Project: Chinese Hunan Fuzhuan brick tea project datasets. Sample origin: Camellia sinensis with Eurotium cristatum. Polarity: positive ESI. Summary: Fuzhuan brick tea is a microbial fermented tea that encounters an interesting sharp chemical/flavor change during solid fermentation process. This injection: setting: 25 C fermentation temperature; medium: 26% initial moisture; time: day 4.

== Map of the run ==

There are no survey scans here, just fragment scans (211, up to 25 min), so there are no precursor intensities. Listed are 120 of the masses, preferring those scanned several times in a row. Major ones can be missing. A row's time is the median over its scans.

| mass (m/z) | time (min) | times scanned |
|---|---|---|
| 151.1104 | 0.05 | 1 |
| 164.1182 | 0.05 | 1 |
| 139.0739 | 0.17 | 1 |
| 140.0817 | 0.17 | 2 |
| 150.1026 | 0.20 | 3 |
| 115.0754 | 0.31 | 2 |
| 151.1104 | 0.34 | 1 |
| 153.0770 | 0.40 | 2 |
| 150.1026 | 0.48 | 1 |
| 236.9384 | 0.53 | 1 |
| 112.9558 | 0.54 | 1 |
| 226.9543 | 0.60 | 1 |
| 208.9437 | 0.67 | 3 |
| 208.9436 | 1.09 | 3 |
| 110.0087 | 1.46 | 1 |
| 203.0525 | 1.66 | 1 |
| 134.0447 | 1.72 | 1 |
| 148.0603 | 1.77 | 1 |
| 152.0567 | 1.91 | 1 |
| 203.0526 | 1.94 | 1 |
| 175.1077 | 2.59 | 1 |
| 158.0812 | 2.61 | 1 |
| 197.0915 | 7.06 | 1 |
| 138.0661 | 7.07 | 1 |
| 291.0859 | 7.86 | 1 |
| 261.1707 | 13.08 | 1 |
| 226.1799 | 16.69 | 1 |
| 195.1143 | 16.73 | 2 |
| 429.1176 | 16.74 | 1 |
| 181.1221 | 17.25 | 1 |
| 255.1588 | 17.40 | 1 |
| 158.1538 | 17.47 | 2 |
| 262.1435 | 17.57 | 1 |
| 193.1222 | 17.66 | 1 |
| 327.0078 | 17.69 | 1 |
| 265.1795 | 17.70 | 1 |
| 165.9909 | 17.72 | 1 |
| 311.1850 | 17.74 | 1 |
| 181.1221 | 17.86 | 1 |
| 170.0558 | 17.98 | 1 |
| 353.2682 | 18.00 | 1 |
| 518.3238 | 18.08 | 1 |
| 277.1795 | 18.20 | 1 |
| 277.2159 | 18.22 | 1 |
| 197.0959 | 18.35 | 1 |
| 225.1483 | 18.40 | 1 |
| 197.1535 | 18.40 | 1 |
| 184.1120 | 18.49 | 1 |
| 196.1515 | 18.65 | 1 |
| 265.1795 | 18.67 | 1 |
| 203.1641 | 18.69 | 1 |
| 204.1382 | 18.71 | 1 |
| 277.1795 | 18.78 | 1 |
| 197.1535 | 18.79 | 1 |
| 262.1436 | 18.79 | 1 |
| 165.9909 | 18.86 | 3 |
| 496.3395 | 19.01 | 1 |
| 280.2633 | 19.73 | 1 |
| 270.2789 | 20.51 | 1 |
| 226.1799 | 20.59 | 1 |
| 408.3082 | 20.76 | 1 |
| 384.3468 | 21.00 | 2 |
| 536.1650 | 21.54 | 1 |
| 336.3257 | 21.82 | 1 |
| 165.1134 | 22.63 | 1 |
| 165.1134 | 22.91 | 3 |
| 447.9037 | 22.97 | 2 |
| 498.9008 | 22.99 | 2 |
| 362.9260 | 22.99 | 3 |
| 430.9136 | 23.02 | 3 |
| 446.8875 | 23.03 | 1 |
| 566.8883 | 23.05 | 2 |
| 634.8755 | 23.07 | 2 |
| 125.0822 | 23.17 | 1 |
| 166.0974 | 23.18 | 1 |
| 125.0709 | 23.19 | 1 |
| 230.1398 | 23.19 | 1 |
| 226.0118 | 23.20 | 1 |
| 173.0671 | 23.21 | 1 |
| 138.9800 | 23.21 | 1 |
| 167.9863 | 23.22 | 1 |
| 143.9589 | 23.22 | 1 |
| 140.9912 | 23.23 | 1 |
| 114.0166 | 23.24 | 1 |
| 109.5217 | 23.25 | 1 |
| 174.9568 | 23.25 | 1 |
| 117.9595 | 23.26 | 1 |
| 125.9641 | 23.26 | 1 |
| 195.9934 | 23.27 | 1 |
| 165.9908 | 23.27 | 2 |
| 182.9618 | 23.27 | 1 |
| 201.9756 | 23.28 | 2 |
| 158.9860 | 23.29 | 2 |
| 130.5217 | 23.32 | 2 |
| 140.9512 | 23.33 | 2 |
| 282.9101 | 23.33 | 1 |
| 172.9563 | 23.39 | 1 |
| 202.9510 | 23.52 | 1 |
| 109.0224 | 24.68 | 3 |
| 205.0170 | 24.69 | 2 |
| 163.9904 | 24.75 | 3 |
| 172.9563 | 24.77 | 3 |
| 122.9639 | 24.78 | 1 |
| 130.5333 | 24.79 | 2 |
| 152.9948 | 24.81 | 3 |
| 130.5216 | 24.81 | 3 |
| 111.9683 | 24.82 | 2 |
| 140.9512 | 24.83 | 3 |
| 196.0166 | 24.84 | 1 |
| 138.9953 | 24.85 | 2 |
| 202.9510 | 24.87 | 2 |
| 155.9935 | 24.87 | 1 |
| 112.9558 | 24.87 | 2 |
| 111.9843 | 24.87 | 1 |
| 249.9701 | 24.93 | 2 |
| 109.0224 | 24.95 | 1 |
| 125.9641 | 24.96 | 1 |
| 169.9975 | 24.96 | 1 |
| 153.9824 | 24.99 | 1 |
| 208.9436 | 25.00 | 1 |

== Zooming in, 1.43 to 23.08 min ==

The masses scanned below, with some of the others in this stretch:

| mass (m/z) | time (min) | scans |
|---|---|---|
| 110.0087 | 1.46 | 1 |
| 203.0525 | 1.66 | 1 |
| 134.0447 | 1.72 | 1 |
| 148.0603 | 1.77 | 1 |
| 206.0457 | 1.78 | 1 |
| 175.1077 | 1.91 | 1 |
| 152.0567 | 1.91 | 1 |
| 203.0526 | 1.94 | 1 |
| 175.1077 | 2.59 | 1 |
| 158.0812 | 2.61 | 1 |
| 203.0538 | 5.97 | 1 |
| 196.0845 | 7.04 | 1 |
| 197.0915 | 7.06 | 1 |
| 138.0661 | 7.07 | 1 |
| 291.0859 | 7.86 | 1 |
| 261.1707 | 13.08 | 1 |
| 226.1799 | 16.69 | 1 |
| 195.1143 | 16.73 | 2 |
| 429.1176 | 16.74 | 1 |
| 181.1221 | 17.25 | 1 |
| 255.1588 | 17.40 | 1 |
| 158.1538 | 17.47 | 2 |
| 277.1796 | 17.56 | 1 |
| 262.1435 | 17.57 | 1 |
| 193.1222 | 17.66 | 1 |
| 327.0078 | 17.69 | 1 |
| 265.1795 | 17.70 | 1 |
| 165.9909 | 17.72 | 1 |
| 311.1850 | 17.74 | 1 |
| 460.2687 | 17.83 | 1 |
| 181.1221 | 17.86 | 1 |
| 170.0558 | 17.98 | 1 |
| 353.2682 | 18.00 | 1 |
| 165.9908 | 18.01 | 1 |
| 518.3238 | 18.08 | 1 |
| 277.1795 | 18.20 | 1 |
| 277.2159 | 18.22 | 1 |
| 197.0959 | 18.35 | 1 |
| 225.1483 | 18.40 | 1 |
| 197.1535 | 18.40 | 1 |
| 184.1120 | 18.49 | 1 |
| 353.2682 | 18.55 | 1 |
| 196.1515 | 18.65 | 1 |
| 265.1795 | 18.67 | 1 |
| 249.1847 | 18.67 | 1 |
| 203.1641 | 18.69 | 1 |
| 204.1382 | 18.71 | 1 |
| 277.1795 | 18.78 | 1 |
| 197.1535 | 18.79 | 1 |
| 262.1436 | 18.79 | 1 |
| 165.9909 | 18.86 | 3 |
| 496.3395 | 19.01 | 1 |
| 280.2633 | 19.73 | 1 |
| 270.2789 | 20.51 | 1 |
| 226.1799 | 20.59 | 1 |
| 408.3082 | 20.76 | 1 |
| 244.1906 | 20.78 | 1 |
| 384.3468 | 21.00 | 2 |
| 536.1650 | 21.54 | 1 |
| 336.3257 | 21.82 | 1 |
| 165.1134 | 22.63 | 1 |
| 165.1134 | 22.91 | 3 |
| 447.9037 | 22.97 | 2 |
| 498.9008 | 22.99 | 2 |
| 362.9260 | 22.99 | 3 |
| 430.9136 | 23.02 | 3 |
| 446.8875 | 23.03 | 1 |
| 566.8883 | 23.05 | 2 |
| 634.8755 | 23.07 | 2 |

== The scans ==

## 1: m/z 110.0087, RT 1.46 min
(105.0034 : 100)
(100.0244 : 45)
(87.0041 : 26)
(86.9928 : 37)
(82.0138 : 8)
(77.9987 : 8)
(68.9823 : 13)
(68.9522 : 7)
Likely magnesium adduct ion: MgC3H4NO2+.

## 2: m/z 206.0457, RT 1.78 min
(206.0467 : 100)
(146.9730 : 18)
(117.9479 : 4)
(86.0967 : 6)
Likely formula C5H13NO4S ([M+Na]+, ion C5H13NNaO4S+). Class: Organic sulfuric acids and derivatives.
Candidates for C5H13NO4S [M+Na]+, with the chance of each: choline sulfate, C[N+](C)(C)CCOS(=O)(=O)[O-] 0.41; CCCNCCOS(=O)(=O)O (in silico) 0.04; not listed 0.55
Annotated peaks: 86.0967 C5H12N+; 146.9730 C2H4NaO4S+; 206.0467 C5H13NNaO4S+ precursor

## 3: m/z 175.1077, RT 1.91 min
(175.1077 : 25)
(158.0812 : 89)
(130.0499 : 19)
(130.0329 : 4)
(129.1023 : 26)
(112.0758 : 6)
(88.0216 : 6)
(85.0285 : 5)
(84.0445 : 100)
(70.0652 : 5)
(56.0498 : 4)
Likely Theanine, CCNC(=O)CCC(N)C(=O)O (C7H14N2O3, [M+H]+). Class: Carboxylic acids and derivatives.
Candidates for C7H14N2O3 [M+H]+, with the chance of each: Theanine, CCNC(=O)CCC(N)C(=O)O 0.88; not listed 0.12
Annotated peaks: 56.0498 C3H6N+; 70.0652 C4H8N+; 84.0445 C4H6NO+; 85.0285 C4H5O2+; 112.0758 C6H10NO+; 129.1023 C6H13N2O+; 130.0499 C5H8NO3+; 158.0812 C7H12NO3+; 175.1077 C7H15N2O3+ precursor

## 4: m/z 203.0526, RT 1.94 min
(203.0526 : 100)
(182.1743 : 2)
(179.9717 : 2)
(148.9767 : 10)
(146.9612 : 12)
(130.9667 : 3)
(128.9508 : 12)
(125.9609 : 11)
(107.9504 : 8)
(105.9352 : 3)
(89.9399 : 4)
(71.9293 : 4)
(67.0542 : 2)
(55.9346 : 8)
Reads as inorganic or metal-containing ion.

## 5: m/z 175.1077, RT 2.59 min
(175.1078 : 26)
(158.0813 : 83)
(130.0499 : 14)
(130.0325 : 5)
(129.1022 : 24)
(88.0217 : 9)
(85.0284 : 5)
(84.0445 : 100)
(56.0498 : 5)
Likely Theanine, CCNC(=O)CCC(N)C(=O)O (C7H14N2O3, [M+H]+). Class: Carboxylic acids and derivatives.
Candidates for C7H14N2O3 [M+H]+, with the chance of each: Theanine, CCNC(=O)CCC(N)C(=O)O 0.88; not listed 0.12
Annotated peaks: 56.0498 C3H6N+; 84.0445 C4H6NO+; 85.0284 C4H5O2+; 129.1022 C6H13N2O+; 130.0499 C5H8NO3+; 158.0813 C7H12NO3+; 175.1078 C7H15N2O3+ precursor

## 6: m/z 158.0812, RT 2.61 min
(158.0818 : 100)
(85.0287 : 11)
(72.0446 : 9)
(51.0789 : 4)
Elutes with scan 5, and the two masses fit one molecule, C7H14N2O3, as [M+H]+ there and [M+H-NH3]+ here. That would make the ion C7H12NO3+.
Candidates for C7H11NO3 [M+H]+, with the chance of each: N,N-dimethyl-2,3-dihydro-1,4-dioxine-5-carboxamide, CN(C)C(=O)C1=COCCO1 0.24; CN(C)C(=O)C1CCC(=O)O1 0.03; not listed 0.73
Annotated peaks: 72.0446 C3H6NO+; 85.0287 C4H5O2+; 158.0818 C7H12NO3+ precursor

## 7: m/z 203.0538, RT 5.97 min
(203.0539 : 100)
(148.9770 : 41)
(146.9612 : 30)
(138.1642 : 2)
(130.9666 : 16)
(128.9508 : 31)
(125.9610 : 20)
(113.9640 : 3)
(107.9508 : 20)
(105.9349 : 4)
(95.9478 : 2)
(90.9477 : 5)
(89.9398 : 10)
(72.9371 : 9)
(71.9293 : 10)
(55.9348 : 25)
Reads as inorganic or metal-containing ion.

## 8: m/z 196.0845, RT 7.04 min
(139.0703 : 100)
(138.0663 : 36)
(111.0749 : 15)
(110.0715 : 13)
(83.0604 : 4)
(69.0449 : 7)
Fragments with one fitting formula: 138.0663 C6H8N3O+, 110.0715 C5H8N3+, 69.0449 C3H5N2+.

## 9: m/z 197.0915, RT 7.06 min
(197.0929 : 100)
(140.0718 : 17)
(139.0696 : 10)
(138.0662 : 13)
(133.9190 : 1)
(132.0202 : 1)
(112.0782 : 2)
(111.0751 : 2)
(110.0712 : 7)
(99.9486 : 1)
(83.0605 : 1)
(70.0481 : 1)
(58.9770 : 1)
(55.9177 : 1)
Fragments with one fitting formula: 138.0662 C6H8N3O+, 83.0605 C4H7N2+.

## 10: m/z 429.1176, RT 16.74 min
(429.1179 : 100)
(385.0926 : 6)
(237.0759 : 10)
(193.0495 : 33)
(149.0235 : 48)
Likely formula C22H20O9 ([M+H]+, ion C22H21O9+).
Candidates for C22H20O9 [M+H]+, with the chance of each: O=C1OCCOCCOC(=O)c2ccc(cc2)C(=O)OCCOC(=O)c2ccc1cc2 0.14; O=C1OCCOCCOC(=O)c2ccccc2C(=O)OCCOC(=O)c2ccccc21 0.13; O=C1OCCOCCOC(=O)c2cccc(c2)C(=O)OCCOC(=O)c2cccc1c2 0.12; not listed 0.61
Annotated peaks: 149.0235 C8H5O3+; 193.0495 C10H9O4+; 237.0759 C12H13O5+; 385.0926 C20H17O8+; 429.1179 C22H21O9+ precursor

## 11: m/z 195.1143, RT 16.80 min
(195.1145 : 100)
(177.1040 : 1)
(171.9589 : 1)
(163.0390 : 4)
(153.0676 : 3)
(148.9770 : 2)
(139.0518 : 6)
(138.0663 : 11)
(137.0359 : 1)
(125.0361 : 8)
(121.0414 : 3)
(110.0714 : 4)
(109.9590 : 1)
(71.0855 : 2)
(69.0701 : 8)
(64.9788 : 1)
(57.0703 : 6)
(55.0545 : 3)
Likely formula C8H19O3P ([M+H]+, ion C8H20O3P+). Class: Organic phosphonic acids and derivatives.
Candidates for C8H19O3P [M+H]+, with the chance of each: Octylphosphonic acid, CCCCCCCCP(=O)(O)O 0.27; 6-methylheptylphosphonic acid, CC(C)CCCCCP(=O)(O)O 0.03; not listed 0.70
Annotated peaks: 55.0545 C4H7+; 57.0703 C4H9+; 69.0701 C5H9+; 71.0855 C5H11+; 125.0361 C3H10O3P+; 137.0359 C4H10O3P+; 139.0518 C4H12O3P+; 153.0676 C5H14O3P+; 195.1145 C8H20O3P+ precursor

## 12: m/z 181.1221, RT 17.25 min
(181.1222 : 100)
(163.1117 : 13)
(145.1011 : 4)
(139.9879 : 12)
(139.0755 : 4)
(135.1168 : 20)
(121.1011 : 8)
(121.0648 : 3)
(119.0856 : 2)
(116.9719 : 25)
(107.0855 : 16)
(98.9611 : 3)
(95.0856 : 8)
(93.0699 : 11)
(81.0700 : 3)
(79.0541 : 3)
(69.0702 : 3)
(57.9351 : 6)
Likely Dihydroactinidiolide, CC1(C)CCCC2(C)OC(=O)C=C12 (C11H16O2, [M+H]+).
Candidates for C11H16O2 [M+H]+, with the chance of each: Dihydroactinidiolide, CC1(C)CCCC2(C)OC(=O)C=C12 0.87; not listed 0.13
Annotated peaks: 69.0702 C5H9+; 79.0541 C6H7+; 81.0700 C6H9+; 93.0699 C7H9+; 95.0856 C7H11+; 107.0855 C8H11+; 119.0856 C9H11+; 121.0648 C8H9O+; 121.1011 C9H13+; 135.1168 C10H15+; 139.0755 C8H11O2+; 145.1011 C11H13+; 163.1117 C11H15O+; 181.1222 C11H17O2+ precursor

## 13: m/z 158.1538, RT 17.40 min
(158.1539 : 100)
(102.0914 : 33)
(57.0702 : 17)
Likely formula C9H19NO ([M+H]+, ion C9H20NO+).
Candidates for C9H19NO [M+H]+, with the chance of each: N,N-dibutylformamide, CCCCN(C=O)CCCC 0.38; N-tert-butyl-2,2-dimethylpropanamide, CC(C)(C)NC(=O)C(C)(C)C 0.09; not listed 0.53
Annotated peaks: 57.0702 C4H9+; 102.0914 C5H12NO+; 158.1539 C9H20NO+ precursor

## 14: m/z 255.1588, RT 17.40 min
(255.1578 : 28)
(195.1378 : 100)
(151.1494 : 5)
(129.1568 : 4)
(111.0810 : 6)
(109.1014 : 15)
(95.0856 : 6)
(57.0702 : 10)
Likely formula C14H22O4 ([M+H]+, ion C14H23O4+).
Annotated peaks: 57.0702 C4H9+; 95.0856 C7H11+; 109.1014 C8H13+; 111.0810 C7H11O+; 195.1378 C12H19O2+; 255.1578 C14H23O4+ precursor

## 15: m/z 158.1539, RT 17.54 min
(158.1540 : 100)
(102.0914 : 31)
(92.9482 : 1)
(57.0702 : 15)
Likely formula C9H19NO ([M+H]+, ion C9H20NO+).
Annotated peaks: 57.0702 C4H9+; 102.0914 C5H12NO+; 158.1540 C9H20NO+ precursor

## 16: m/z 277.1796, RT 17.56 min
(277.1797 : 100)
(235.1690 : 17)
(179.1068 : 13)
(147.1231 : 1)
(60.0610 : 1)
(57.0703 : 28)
[M+H]+ of C17H24O3; a weak lead is (2,6-ditert-butyl-4-formylphenyl) acetate, CC(=O)Oc1c(C(C)(C)C)cc(C=O)cc1C(C)(C)C or something close to it.
Candidates for C17H24O3 [M+H]+, with the chance of each: (2,6-ditert-butyl-4-formylphenyl) acetate, CC(=O)Oc1c(C(C)(C)C)cc(C=O)cc1C(C)(C)C 0.21; (2,4-ditert-butyl-6-formylphenyl) acetate, CC(=O)Oc1c(C=O)cc(C(C)(C)C)cc1C(C)(C)C 0.05; (3,6-ditert-butyl-2-formylphenyl) acetate, CC(=O)Oc1c(C(C)(C)C)ccc(C(C)(C)C)c1C=O 0.03; CC(=O)OC=C1C=C(C(C)(C)C)C(=O)C(C(C)(C)C)=C1 0.03; not listed 0.68
Annotated peaks: 57.0703 C4H9+; 179.1068 C11H15O2+; 235.1690 C15H23O2+; 277.1797 C17H25O3+ precursor

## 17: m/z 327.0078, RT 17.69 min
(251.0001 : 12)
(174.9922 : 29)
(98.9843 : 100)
Tentative composition C9H19Cl3O4P+.
Candidates for C9H18Cl3O4P [M+H]+, with the chance of each: Tris(2-chloropropyl) phosphate, CC(Cl)COP(=O)(OCC(C)Cl)OCC(C)Cl 0.19; Tris(1-chloro-2-propyl)phosphate, CC(CCl)OP(=O)(OC(C)CCl)OC(C)CCl 0.17; bis(1-chloropropan-2-yl) 2-chloropropyl phosphate, CC(Cl)COP(=O)(OC(C)CCl)OC(C)CCl 0.06; 1-chloropropan-2-yl bis(2-chloropropyl) phosphate, CC(Cl)COP(=O)(OCC(C)Cl)OC(C)CCl 0.04; Tris(3-chloropropyl) phosphate, O=P(OCCCCl)(OCCCCl)OCCCCl 0.04; not listed 0.50

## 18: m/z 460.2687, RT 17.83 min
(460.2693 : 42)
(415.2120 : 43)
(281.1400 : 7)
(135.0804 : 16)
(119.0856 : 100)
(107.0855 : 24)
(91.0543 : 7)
Precursor loses C2H7N to 415.2120. Tentative formulas, best first: C26H38NO6+, score 0.85. If C26H38NO6+: assigned product ions: 415.2120 C24H31O6+, 135.0804 C9H11O+, 119.0856 C9H11+, 107.0855 C8H11+, 91.0543 C7H7+.

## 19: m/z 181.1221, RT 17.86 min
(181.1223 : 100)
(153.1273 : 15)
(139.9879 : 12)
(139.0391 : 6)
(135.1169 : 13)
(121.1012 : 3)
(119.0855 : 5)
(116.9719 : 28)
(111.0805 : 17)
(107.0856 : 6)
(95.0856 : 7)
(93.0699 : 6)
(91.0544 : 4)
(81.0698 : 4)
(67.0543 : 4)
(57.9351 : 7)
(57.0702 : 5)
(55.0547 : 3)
Ion formula C11H17O2+; adduct and structure open.
Annotated peaks: 55.0547 C4H7+; 57.0702 C4H9+; 67.0543 C5H7+; 81.0698 C6H9+; 91.0544 C7H7+; 93.0699 C7H9+; 95.0856 C7H11+; 107.0856 C8H11+; 111.0805 C7H11O+; 119.0855 C9H11+; 121.1012 C9H13+; 135.1169 C10H15+; 153.1273 C10H17O+; 181.1223 C11H17O2+ precursor

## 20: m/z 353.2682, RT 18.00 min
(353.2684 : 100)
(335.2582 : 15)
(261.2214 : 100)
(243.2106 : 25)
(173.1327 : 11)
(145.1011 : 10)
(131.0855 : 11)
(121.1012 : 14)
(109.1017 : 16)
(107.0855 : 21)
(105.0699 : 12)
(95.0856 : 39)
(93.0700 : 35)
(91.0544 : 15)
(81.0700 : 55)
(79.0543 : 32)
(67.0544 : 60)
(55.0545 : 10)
A weak lead: MG 18:3, C21H36O4, [M+H]+.
Annotated peaks: 55.0545 C4H7+; 67.0544 C5H7+; 79.0543 C6H7+; 81.0700 C6H9+; 91.0544 C7H7+; 93.0700 C7H9+; 95.0856 C7H11+; 105.0699 C8H9+; 107.0855 C8H11+; 109.1017 C8H13+; 121.1012 C9H13+; 131.0855 C10H11+; 145.1011 C11H13+; 173.1327 C13H17+; 243.2106 C18H27+; 261.2214 C18H29O+; 335.2582 C21H35O3+; 353.2684 C21H37O4+ precursor

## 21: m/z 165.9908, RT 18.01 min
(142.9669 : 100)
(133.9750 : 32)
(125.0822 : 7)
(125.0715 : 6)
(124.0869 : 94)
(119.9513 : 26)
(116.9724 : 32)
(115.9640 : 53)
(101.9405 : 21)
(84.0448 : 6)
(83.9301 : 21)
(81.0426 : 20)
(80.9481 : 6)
Reads as inorganic or metal-containing ion. A better scan would help confirm this.

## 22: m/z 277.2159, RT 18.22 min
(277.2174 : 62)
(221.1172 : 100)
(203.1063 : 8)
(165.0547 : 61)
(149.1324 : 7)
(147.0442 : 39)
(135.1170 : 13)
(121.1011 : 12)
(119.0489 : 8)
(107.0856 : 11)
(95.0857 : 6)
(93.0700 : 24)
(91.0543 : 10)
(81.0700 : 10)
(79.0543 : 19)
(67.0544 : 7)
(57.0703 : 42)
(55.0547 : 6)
Ion formula C18H29O2+; adduct and structure open.

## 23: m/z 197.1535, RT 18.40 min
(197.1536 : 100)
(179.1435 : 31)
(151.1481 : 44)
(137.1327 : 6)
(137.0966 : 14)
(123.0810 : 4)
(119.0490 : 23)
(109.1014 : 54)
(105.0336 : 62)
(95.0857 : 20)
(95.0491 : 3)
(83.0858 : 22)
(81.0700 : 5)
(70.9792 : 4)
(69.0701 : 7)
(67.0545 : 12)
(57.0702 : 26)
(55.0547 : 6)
Ion formula C12H21O2+; adduct and structure open.
Annotated peaks: 55.0547 C4H7+; 57.0702 C4H9+; 67.0545 C5H7+; 69.0701 C5H9+; 81.0700 C6H9+; 83.0858 C6H11+; 95.0491 C6H7O+; 95.0857 C7H11+; 109.1014 C8H13+; 123.0810 C8H11O+; 137.0966 C9H13O+; 137.1327 C10H17+; 151.1481 C11H19+; 179.1435 C12H19O+; 197.1536 C12H21O2+ precursor

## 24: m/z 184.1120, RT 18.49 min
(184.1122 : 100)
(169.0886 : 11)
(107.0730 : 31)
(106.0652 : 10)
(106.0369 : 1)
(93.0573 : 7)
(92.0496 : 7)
[M+H]+ of C13H13N; a weak lead is 4-methyl-N-phenylaniline, Cc1ccc(Nc2ccccc2)cc1 or something close to it.
Annotated peaks: 92.0496 C6H6N+; 93.0573 C6H7N+•; 106.0652 C7H8N+; 107.0730 C7H9N+•; 169.0886 C12H11N+•; 184.1122 C13H14N+ precursor

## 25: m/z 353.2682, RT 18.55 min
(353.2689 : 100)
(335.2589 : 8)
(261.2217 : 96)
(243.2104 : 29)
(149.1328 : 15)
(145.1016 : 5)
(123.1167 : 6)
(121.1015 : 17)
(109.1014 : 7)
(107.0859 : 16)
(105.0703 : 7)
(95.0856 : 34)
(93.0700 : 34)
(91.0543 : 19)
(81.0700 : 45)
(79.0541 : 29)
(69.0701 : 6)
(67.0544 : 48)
A weak lead: MG 18:3, C21H36O4, [M+H]+.
Annotated peaks: 67.0544 C5H7+; 69.0701 C5H9+; 79.0541 C6H7+; 81.0700 C6H9+; 91.0543 C7H7+; 93.0700 C7H9+; 95.0856 C7H11+; 105.0703 C8H9+; 107.0859 C8H11+; 109.1014 C8H13+; 121.1015 C9H13+; 123.1167 C9H15+; 145.1016 C11H13+; 149.1328 C11H17+; 243.2104 C18H27+; 261.2217 C18H29O+; 335.2589 C21H35O3+; 353.2689 C21H37O4+ precursor

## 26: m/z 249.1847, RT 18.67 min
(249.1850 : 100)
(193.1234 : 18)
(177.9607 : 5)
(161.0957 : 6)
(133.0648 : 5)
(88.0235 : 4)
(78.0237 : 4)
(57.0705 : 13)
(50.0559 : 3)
[M+H]+ of C16H24O2; best candidate, uncertain: 3',5'-Bis(tert-butyl)-4'-hydroxyacetophenone, CC(=O)c1cc(C(C)(C)C)c(O)c(C(C)(C)C)c1.
Candidates for C16H24O2 [M+H]+, with the chance of each: 3',5'-Bis(tert-butyl)-4'-hydroxyacetophenone, CC(=O)c1cc(C(C)(C)C)c(O)c(C(C)(C)C)c1 0.60; methyl 3,5-ditert-butylbenzoate, COC(=O)c1cc(C(C)(C)C)cc(C(C)(C)C)c1 0.09; COC=C1C=CC(=O)C(C(C)(C)C)=C1C(C)(C)C 0.03; not listed 0.28
Annotated peaks: 57.0705 C4H9+; 133.0648 C9H9O+; 161.0957 C11H13O+; 193.1234 C12H17O2+; 249.1850 C16H25O2+ precursor

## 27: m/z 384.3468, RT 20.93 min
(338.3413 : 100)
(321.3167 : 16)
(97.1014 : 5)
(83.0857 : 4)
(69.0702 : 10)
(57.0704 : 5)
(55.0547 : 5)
Likely formula C23H45NO3 ([M+H]+, ion C23H46NO3+). Class: Fatty Acyls.
Annotated peaks: 55.0547 C4H7+; 57.0704 C4H9+; 69.0702 C5H9+; 83.0857 C6H11+; 97.1014 C7H13+; 338.3413 C22H44NO+

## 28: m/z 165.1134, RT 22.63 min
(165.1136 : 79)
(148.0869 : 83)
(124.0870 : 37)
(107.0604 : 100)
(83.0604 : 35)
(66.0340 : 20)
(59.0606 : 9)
Ion formula C8H13N4+; adduct and structure open.
Annotated peaks: 59.0606 C2H7N2+; 66.0340 C4H4N+; 83.0604 C4H7N2+; 107.0604 C6H7N2+; 124.0870 C6H10N3+; 148.0869 C8H10N3+; 165.1136 C8H13N4+ precursor

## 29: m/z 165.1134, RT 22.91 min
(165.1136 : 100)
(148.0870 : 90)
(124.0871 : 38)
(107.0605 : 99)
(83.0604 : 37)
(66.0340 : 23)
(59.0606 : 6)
Ion formula C8H13N4+; adduct and structure open.
Annotated peaks: 59.0606 C2H7N2+; 66.0340 C4H4N+; 83.0604 C4H7N2+; 107.0605 C6H7N2+; 124.0871 C6H10N3+; 148.0870 C8H10N3+; 165.1136 C8H13N4+ precursor

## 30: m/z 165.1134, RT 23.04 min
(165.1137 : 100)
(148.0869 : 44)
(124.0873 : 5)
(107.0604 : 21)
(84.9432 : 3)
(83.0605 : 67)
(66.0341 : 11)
Ion formula C8H13N4+; adduct and structure open.
Annotated peaks: 66.0341 C4H4N+; 83.0605 C4H7N2+; 107.0604 C6H7N2+; 124.0873 C6H10N3+; 148.0869 C8H10N3+; 165.1137 C8H13N4+ precursor

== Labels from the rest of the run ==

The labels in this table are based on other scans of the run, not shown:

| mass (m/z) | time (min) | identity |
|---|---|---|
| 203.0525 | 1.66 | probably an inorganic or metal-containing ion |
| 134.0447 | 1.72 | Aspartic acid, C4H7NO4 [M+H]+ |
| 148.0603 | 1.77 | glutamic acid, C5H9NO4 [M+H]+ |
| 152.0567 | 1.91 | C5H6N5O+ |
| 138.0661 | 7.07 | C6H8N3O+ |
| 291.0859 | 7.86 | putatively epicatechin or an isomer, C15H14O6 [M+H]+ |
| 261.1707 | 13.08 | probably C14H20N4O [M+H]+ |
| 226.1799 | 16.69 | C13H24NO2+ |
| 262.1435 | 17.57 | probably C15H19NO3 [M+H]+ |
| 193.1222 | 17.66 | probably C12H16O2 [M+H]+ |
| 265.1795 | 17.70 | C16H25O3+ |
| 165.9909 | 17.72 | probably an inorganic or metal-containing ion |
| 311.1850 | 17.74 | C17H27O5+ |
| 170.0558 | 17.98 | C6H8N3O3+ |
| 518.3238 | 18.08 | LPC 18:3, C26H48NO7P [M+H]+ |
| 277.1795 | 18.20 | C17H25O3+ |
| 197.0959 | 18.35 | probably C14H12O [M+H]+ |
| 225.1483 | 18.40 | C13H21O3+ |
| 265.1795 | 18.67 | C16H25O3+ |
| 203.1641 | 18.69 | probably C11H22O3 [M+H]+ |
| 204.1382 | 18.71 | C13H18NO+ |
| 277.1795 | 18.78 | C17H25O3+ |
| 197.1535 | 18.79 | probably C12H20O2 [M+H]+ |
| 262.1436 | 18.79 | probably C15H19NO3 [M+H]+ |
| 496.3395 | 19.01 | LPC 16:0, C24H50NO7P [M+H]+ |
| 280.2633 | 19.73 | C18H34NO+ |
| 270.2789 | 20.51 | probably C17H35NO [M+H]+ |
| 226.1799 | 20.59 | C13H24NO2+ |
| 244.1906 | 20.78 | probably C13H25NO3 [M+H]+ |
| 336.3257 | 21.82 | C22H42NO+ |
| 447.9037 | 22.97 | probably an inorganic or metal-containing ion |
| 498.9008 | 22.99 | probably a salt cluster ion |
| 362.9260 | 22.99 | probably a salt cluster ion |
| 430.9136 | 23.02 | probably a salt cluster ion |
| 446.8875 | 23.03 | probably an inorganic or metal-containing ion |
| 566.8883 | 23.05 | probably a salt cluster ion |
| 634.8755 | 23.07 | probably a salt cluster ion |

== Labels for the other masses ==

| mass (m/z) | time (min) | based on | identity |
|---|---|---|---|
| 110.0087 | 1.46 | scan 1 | probably a magnesium adduct ion |
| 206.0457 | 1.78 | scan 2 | probably C5H13NO4S [M+Na]+ |
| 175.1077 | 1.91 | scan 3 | likely Theanine, C7H14N2O3 [M+H]+ |
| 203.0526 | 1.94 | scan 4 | probably an inorganic or metal-containing ion |
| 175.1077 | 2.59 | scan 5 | likely Theanine, C7H14N2O3 [M+H]+ |
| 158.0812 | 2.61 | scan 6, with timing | probably [M+H-NH3]+ of the molecule that gives 175.1077 (likely Theanine) |
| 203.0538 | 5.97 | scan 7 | probably an inorganic or metal-containing ion |
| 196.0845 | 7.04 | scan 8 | unknown |
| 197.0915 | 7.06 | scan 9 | unknown |
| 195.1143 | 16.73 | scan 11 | probably C8H19O3P [M+H]+ |
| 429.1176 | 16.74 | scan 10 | probably C22H20O9 [M+H]+ |
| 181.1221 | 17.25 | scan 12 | likely Dihydroactinidiolide, C11H16O2 [M+H]+ |
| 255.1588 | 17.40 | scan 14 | probably C14H22O4 [M+H]+ |
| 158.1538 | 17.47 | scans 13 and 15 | probably C9H19NO [M+H]+ |
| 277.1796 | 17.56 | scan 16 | tentatively (2,6-ditert-butyl-4-formylphenyl) acetate or an isomer, C17H24O3 [M+H]+, usually a lab contaminant |
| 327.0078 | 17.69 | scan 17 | tentatively C9H19Cl3O4P+ |
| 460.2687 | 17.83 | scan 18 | unknown |
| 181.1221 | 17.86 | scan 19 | C11H17O2+ |
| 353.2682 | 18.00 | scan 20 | tentatively MG 18:3, C21H36O4 [M+H]+ |
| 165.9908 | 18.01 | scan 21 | probably an inorganic or metal-containing ion |
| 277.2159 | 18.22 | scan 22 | probably C18H29O2+ |
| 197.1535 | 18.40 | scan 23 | C12H21O2+ |
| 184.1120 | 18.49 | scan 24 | tentatively 4-methyl-N-phenylaniline or an isomer, C13H13N [M+H]+, usually a lab contaminant |
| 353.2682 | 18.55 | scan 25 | tentatively MG 18:3, C21H36O4 [M+H]+ |
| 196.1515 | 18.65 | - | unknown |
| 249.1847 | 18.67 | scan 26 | tentatively 3',5'-Bis(tert-butyl)-4'-hydroxyacetophenone, C16H24O2 [M+H]+, usually a lab contaminant |
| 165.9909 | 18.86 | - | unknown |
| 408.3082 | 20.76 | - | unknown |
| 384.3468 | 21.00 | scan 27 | probably C23H45NO3 [M+H]+ |
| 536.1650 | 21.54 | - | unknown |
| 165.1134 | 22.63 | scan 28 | C8H13N4+ |
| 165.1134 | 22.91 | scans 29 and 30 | C8H13N4+ |

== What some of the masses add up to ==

- At 2.59 min, 2 masses probably come from one molecule, likely Theanine (C7H14N2O3): 175.1077 [M+H]+ and 158.0812 [M+H-NH3]+.